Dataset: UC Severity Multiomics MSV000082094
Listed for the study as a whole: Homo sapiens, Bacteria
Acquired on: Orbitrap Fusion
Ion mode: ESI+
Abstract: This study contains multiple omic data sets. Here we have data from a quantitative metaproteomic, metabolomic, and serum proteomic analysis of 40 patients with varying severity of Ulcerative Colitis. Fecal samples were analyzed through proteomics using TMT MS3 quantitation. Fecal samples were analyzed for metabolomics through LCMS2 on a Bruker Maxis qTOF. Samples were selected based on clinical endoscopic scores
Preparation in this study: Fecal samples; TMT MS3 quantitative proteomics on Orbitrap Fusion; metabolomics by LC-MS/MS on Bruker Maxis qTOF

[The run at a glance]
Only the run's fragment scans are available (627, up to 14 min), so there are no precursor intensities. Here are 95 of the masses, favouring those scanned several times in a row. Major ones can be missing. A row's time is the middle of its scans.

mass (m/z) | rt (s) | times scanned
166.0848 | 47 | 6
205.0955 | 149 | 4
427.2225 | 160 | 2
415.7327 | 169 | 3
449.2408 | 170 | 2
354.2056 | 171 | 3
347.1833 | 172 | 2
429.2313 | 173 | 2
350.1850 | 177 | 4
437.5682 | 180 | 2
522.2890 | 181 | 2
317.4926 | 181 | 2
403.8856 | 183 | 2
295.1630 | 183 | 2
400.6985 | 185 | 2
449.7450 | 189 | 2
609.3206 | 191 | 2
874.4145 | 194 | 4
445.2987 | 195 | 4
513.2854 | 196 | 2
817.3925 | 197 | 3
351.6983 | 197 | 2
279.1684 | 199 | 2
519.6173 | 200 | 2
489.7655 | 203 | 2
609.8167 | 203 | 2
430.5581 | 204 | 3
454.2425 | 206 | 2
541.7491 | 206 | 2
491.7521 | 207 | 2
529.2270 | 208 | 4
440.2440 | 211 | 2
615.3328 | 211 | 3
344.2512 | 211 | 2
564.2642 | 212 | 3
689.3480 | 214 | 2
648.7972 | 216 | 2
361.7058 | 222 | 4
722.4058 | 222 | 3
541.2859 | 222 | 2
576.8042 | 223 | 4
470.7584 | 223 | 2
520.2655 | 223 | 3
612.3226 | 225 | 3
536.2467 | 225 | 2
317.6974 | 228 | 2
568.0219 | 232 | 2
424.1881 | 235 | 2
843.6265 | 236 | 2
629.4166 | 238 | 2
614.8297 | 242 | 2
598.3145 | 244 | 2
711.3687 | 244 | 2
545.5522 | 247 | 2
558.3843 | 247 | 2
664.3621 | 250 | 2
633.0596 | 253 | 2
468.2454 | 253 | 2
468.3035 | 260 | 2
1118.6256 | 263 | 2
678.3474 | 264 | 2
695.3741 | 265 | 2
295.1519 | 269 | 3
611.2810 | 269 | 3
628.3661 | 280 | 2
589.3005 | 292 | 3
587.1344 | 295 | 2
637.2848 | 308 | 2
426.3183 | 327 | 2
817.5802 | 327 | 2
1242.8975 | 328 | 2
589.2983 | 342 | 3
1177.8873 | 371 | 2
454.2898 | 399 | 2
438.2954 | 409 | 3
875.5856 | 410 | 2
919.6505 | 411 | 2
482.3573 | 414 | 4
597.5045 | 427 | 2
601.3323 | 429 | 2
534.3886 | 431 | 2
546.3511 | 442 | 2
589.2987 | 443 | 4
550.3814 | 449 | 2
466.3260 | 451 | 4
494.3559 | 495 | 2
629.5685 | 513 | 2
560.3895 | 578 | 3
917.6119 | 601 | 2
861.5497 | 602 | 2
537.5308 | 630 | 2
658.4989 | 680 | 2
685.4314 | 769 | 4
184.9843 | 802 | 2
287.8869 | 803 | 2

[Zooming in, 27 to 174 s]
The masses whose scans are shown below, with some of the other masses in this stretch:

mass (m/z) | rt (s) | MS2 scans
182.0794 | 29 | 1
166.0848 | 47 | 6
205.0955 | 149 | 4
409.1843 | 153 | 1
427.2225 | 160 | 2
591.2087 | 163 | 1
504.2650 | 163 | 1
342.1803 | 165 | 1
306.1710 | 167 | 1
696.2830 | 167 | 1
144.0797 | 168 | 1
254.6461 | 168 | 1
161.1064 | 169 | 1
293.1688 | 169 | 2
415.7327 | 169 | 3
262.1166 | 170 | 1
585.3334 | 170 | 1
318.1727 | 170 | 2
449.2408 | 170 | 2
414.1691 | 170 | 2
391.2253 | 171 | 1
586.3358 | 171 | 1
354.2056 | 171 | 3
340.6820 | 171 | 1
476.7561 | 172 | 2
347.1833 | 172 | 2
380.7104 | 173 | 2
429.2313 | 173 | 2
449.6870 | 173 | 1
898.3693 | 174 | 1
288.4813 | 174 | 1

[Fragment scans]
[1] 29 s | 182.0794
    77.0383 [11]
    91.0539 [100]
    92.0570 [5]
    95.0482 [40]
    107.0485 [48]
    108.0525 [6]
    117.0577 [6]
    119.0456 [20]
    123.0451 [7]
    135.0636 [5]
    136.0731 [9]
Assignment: [M+H]+, C9H11NO3, c1cc(O)ccc1CC(N)C(=O)O, Tyrosine [level 2]. Class: Carboxylic acids and derivatives.
Peak assignments:
77.0383 = C6H5+ phenyl
91.0539 = C7H7+ benzyl/tropylium
95.0482 = C6H7O+ (*c1ccc(O)cc1)
107.0485 = C7H7O+ hydroxybenzyl

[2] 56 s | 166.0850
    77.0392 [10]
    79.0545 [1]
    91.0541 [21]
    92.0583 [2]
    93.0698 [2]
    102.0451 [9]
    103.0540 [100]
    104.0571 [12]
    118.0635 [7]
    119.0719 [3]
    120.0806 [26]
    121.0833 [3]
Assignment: Level 3: C9H11NO2 | [M+H]+ | Phenylalanine or isomer | OC(=O)C(N)Cc1ccccc1.
Peak assignments:
77.0392 = C6H5+ (C3H7NO2 lost)
79.0545 = C6H7+ (C3H5NO2 lost)
91.0541 = C7H7+ (C2H5NO2 lost)
93.0698 = C7H9+ (C2H3NO2 lost)
103.0540 = C8H7+ (CH5NO2 lost)
118.0635 = C8H8N+ (CH4O2 lost)

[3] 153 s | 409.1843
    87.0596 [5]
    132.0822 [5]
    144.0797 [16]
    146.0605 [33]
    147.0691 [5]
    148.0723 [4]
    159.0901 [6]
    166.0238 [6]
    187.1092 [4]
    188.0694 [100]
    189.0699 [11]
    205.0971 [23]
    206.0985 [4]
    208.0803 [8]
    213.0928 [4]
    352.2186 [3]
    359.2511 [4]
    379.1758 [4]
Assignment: Composition C22H25N4O4+; not identified further. Likely class: Indoles and derivatives.
Peak assignments:
144.0797 = C10H10N+
146.0605 = C9H8NO+
159.0901 = C10H11N2+
166.0238 = C6H4N3O3+
188.0694 = C11H10NO2+
205.0971 = C11H13N2O2+

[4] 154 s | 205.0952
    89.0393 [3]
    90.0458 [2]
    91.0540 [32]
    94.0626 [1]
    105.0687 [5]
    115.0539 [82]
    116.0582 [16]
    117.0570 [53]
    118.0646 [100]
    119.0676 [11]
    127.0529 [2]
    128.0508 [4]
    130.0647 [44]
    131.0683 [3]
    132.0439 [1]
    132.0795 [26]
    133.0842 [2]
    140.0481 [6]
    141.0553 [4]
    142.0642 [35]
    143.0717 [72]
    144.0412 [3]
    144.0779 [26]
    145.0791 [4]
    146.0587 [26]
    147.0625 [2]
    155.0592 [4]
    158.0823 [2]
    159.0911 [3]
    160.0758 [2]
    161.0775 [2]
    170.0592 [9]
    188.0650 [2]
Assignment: Neutral formula C11H12N2O2 ([M+H]+); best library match Tryptophan, SMILES c1ccc2[nH]cc(CC(N)C(=O)O)c2c1.
Peak assignments:
89.0393 = C7H5+
91.0540 = C7H7+
105.0687 = C8H9+
115.0539 = C9H7+ (C2H6N2O2 lost)
118.0646 = C8H8N+ (*c1c[nH]c2ccccc12)
127.0529 = C10H7+ (CH6N2O2 lost)
130.0647 = C9H8N+ indolylmethyl (quinolinium)
132.0795 = C9H10N+ (*Cc1c[nH]c2ccccc12)
140.0481 = C10H6N+
142.0642 = C10H8N+ (CH5NO2 lost)
146.0587 = C9H8NO+ (C2H5NO lost)
155.0592 = C10H7N2+
159.0911 = C10H11N2+ tryptophan immonium
170.0592 = C11H8NO+ (H2O + NH3 lost)

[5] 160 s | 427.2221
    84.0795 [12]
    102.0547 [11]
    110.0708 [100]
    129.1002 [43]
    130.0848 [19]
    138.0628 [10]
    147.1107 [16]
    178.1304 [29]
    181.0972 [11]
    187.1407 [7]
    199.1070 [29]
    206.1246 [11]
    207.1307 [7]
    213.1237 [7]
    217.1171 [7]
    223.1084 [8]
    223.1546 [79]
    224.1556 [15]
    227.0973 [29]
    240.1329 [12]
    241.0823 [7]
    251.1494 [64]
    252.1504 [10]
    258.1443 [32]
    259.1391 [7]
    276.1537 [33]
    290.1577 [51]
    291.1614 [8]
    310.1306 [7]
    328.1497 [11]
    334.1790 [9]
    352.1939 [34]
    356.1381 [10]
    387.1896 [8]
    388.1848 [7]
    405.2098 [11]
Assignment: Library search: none. Formula candidates: C21H35N2O5S+, score 0.10. Precursor loses C2H5NO2 to 352.1939. Fragments with one fitting formula: 147.1107 C6H15N2O2+, 102.0547 C4H8NO2+, 84.0795 C5H10N+.

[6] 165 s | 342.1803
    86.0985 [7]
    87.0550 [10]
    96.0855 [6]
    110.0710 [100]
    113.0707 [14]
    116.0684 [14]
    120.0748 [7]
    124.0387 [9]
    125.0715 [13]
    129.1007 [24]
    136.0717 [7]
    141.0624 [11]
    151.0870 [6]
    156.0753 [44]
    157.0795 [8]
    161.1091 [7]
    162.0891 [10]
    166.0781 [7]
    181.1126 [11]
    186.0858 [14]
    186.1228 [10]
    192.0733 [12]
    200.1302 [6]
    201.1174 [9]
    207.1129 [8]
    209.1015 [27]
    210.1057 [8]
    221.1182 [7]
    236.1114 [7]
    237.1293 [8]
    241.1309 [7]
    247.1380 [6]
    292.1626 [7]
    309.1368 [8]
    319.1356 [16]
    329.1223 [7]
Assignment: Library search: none. Formula: undetermined. Fragments with one fitting formula: 125.0715 C6H9N2O+, 113.0707 C5H9N2O+, 87.0550 C3H7N2O+.

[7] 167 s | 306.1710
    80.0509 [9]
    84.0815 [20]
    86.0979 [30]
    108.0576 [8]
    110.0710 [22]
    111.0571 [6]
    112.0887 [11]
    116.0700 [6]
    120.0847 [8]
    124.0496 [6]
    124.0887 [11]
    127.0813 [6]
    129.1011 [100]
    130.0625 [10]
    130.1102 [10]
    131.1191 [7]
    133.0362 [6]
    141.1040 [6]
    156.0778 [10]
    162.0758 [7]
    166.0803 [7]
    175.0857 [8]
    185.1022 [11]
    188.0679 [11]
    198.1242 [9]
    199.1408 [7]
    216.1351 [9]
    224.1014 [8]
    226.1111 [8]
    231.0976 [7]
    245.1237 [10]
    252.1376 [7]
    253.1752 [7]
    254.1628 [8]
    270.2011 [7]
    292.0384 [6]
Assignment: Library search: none. Formula: undetermined. Fragments with one fitting formula: 116.0700 C5H10NO2+, 84.0815 C5H10N+.

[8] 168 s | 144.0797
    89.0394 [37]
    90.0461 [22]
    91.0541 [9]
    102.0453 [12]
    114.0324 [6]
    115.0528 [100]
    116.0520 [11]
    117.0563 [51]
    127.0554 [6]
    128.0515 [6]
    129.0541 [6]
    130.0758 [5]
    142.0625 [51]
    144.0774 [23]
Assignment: Composition C10H10N+; not identified further. Likely class: Indoles and derivatives.
Peak assignments:
89.0394 = C7H5+ (C3H5N lost)
91.0541 = C7H7+ (C3H3N lost)
115.0528 = C9H7+ (CH3N lost)

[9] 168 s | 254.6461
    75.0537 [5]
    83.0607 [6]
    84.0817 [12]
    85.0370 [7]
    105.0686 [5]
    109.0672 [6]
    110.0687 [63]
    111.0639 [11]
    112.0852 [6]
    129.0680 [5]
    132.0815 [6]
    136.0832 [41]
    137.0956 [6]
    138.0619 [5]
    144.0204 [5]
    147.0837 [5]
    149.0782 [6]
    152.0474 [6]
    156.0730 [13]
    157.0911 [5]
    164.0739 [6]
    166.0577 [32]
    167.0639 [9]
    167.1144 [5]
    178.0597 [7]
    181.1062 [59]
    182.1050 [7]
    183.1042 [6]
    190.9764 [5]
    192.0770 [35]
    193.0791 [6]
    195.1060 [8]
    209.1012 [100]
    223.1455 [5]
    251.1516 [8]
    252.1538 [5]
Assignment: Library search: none. Formula: undetermined.

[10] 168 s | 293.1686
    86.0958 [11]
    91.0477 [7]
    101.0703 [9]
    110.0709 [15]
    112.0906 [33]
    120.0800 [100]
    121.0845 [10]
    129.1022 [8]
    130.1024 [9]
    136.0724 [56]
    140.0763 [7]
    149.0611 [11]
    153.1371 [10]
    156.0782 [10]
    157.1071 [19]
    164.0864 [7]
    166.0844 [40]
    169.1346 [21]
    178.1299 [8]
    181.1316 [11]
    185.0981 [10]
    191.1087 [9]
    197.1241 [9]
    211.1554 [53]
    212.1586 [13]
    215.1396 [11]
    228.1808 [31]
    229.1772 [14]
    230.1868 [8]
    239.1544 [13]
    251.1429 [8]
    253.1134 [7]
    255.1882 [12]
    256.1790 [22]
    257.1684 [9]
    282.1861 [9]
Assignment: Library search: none. Formula candidates: C12H25N2O6+, score 0.13. Fragments with one fitting formula: 101.0703 C4H9N2O+, 86.0958 C5H12N+.

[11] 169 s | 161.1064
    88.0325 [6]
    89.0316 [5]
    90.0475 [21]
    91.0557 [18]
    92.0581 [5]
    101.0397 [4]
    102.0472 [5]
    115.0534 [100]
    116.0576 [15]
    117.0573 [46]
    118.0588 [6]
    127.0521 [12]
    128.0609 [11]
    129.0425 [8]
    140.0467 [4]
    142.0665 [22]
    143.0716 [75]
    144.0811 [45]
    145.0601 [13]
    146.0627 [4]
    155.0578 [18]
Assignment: Composition C10H13N2+; not identified further. This ion alone may not settle the call.
Peak assignments:
115.0534 = C9H7+ (CH6N2 lost)
144.0811 = C10H10N+ (NH3 lost)

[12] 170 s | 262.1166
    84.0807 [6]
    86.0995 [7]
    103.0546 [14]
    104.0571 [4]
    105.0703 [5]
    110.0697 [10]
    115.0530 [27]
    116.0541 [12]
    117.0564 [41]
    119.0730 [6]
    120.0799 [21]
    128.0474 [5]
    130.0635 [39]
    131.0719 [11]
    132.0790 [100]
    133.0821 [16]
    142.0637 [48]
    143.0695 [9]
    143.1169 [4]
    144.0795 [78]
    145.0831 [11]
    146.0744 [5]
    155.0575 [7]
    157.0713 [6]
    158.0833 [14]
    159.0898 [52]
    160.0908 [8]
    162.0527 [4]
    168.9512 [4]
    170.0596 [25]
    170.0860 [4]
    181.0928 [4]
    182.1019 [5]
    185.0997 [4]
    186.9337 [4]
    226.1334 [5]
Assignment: Likely Trp-gly, NC(Cc1c[nH]c2ccccc12)C(=O)NCC(=O)O or a close isomer (C13H15N3O3, [M+H]+). Likely class: Carboxylic acids and derivatives.
Peak assignments:
84.0807 = C5H10N+
103.0546 = C8H7+
105.0703 = C8H9+
110.0697 = C5H8N3+
115.0530 = C9H7+
130.0635 = C9H8N+
132.0790 = C9H10N+
142.0637 = C10H8N+
144.0795 = C10H10N+
159.0898 = C10H11N2+
170.0596 = C11H8NO+ (C2H8N2O2 lost)

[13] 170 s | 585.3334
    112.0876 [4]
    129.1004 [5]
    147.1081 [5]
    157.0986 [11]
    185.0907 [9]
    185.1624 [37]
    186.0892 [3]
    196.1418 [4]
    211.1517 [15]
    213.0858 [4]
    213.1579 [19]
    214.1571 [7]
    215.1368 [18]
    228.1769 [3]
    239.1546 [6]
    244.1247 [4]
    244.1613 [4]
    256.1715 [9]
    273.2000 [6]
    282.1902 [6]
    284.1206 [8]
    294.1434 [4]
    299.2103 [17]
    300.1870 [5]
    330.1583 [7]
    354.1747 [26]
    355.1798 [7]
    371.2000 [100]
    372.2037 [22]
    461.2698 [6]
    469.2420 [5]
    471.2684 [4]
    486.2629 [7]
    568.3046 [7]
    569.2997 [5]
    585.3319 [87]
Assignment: Ion C25H45N8O8+, likely [M+H]+ of C25H44N8O8; structure open. A better scan would help confirm this.
Ranked candidates for C25H44N8O8 [M+H]+:
CC(C)C(NC(=O)C1CCCN1C(=O)C(CC(=O)O)NC(=O)C(NC(=O)C(N)CCCNC(=N)N)C(C)C)C(=O)O (in silico): 0.14
other: 0.86
Peak assignments:
185.0907 = C8H13N2O3+
213.1579 = C11H21N2O2+
214.1571 = C15H20N+
244.1247 = C5H18N5O6+
273.2000 = C11H25N6O2+
299.2103 = C19H27N2O+
300.1870 = C9H26N5O6+
330.1583 = C9H24N5O8+
354.1747 = C15H24N5O5+
486.2629 = C20H36N7O7+ (C5H9NO lost)
568.3046 = C25H42N7O8+ (NH3 lost)
569.2997 = C24H41N8O8+ (CH4 lost)
585.3319 = C25H45N8O8+ (precursor)

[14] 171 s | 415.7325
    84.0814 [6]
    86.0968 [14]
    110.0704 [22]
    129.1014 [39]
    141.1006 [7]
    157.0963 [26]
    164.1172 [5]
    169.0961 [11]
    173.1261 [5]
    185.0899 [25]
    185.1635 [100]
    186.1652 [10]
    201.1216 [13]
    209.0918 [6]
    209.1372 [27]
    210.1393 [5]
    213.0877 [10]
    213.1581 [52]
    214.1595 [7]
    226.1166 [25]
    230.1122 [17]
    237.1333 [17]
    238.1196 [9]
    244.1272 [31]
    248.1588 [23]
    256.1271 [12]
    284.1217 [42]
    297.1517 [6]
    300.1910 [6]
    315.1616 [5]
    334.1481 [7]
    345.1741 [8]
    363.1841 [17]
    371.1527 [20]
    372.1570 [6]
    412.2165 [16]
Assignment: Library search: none. Formula: undetermined. Fragments with one fitting formula: 86.0968 C5H12N+, 84.0814 C5H10N+.

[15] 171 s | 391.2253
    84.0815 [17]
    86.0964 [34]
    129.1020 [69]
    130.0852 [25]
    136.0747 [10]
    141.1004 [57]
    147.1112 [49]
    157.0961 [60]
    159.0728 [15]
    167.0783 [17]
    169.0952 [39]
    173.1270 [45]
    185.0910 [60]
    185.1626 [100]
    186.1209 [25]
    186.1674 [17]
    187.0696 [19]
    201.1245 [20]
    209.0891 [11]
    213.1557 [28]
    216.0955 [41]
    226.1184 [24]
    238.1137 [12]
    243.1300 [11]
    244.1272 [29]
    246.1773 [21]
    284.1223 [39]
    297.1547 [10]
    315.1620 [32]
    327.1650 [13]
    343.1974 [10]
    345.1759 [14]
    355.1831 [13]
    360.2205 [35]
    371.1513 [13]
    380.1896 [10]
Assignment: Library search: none. Formula: undetermined. Fragments with one fitting formula: 147.1112 C6H15N2O2+, 86.0964 C5H12N+, 84.0815 C5H10N+.

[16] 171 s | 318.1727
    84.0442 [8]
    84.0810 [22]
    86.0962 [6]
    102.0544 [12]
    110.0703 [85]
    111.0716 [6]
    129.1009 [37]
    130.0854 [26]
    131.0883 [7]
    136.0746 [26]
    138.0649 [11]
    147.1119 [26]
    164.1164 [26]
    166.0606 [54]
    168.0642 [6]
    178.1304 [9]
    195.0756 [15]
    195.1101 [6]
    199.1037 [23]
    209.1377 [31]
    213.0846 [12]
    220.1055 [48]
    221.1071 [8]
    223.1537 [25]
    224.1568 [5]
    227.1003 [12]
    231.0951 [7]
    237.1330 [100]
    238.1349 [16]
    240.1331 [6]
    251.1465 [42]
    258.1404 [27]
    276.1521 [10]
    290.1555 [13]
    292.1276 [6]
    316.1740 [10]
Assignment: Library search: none. Formula: undetermined. Fragments with one fitting formula: 102.0544 C4H8NO2+, 86.0962 C5H12N+, 84.0810 C5H10N+, 84.0442 C4H6NO+.

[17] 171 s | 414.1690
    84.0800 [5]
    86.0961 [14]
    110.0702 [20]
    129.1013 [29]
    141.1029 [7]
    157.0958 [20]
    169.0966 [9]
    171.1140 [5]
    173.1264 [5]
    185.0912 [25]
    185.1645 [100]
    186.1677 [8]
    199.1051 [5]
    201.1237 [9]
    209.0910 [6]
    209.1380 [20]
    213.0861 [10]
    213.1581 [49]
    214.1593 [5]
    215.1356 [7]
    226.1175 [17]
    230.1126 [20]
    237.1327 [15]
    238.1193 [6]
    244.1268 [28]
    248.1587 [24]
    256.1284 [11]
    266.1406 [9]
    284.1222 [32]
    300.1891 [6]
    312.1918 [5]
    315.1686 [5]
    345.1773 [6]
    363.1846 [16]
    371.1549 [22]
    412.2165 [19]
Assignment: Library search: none. Formula candidates: C14H28N3O11+, score 0.09. Fragments with one fitting formula: 141.1029 C7H13N2O+, 86.0961 C5H12N+.

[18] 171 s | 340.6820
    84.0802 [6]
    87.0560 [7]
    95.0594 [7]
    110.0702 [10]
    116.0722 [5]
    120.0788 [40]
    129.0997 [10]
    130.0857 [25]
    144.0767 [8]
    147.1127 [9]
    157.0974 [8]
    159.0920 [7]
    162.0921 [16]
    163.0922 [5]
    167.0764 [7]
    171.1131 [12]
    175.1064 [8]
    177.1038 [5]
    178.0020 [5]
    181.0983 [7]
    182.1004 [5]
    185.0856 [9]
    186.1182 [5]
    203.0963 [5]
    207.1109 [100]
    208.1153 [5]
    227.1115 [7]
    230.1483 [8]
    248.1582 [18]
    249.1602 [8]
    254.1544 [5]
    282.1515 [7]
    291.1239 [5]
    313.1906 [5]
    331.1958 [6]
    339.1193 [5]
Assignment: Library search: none. Formula: undetermined. Fragments with one fitting formula: 87.0560 C3H7N2O+, 84.0802 C5H10N+.

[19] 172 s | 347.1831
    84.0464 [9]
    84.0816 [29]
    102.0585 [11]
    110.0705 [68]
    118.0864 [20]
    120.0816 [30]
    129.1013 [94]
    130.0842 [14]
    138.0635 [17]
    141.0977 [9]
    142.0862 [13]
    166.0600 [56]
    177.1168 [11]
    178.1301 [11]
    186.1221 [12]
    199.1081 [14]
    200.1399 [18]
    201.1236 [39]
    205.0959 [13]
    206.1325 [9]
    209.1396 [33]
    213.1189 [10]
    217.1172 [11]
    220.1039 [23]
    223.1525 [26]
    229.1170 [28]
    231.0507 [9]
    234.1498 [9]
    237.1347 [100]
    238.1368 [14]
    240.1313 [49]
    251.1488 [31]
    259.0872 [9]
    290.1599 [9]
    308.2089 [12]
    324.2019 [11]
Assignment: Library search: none. Formula: undetermined. Fragments with one fitting formula: 118.0864 C5H12NO2+, 84.0816 C5H10N+.

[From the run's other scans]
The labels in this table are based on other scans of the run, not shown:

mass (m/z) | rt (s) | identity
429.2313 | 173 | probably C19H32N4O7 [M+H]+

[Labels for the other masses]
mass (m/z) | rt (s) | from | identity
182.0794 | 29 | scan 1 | putatively Tyrosine, C9H11NO3 [M+H]+
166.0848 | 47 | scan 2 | tentatively Phenylalanine or an isomer, C9H11NO2 [M+H]+
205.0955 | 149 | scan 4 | putatively Tryptophan, C11H12N2O2 [M+H]+
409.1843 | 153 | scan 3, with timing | probably [2M+H]+ of the molecule that gives 205.0955 (putatively Tryptophan)
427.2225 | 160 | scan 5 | unlabelled
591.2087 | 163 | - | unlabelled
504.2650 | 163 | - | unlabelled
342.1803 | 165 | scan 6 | unlabelled
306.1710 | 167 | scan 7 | unlabelled
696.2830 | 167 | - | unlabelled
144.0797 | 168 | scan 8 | C10H10N+
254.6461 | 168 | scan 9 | unlabelled
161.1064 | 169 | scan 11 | probably C10H13N2+
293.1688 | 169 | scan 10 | unlabelled
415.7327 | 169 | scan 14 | unlabelled
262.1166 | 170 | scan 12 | likely Trp-gly or an isomer, C13H15N3O3 [M+H]+
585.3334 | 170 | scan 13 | probably C25H44N8O8 [M+H]+
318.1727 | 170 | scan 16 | unlabelled
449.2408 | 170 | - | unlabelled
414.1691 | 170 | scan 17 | unlabelled
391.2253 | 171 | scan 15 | unlabelled
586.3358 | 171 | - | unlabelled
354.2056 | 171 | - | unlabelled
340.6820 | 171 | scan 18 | unlabelled
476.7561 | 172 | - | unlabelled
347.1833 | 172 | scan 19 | unlabelled
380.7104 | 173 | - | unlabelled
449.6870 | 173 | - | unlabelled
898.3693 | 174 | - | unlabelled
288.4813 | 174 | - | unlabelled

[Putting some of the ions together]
- At 149 s, 2 masses probably come from one molecule, putatively Tryptophan (C11H12N2O2): 205.0955 [M+H]+ and 409.1843 [2M+H]+.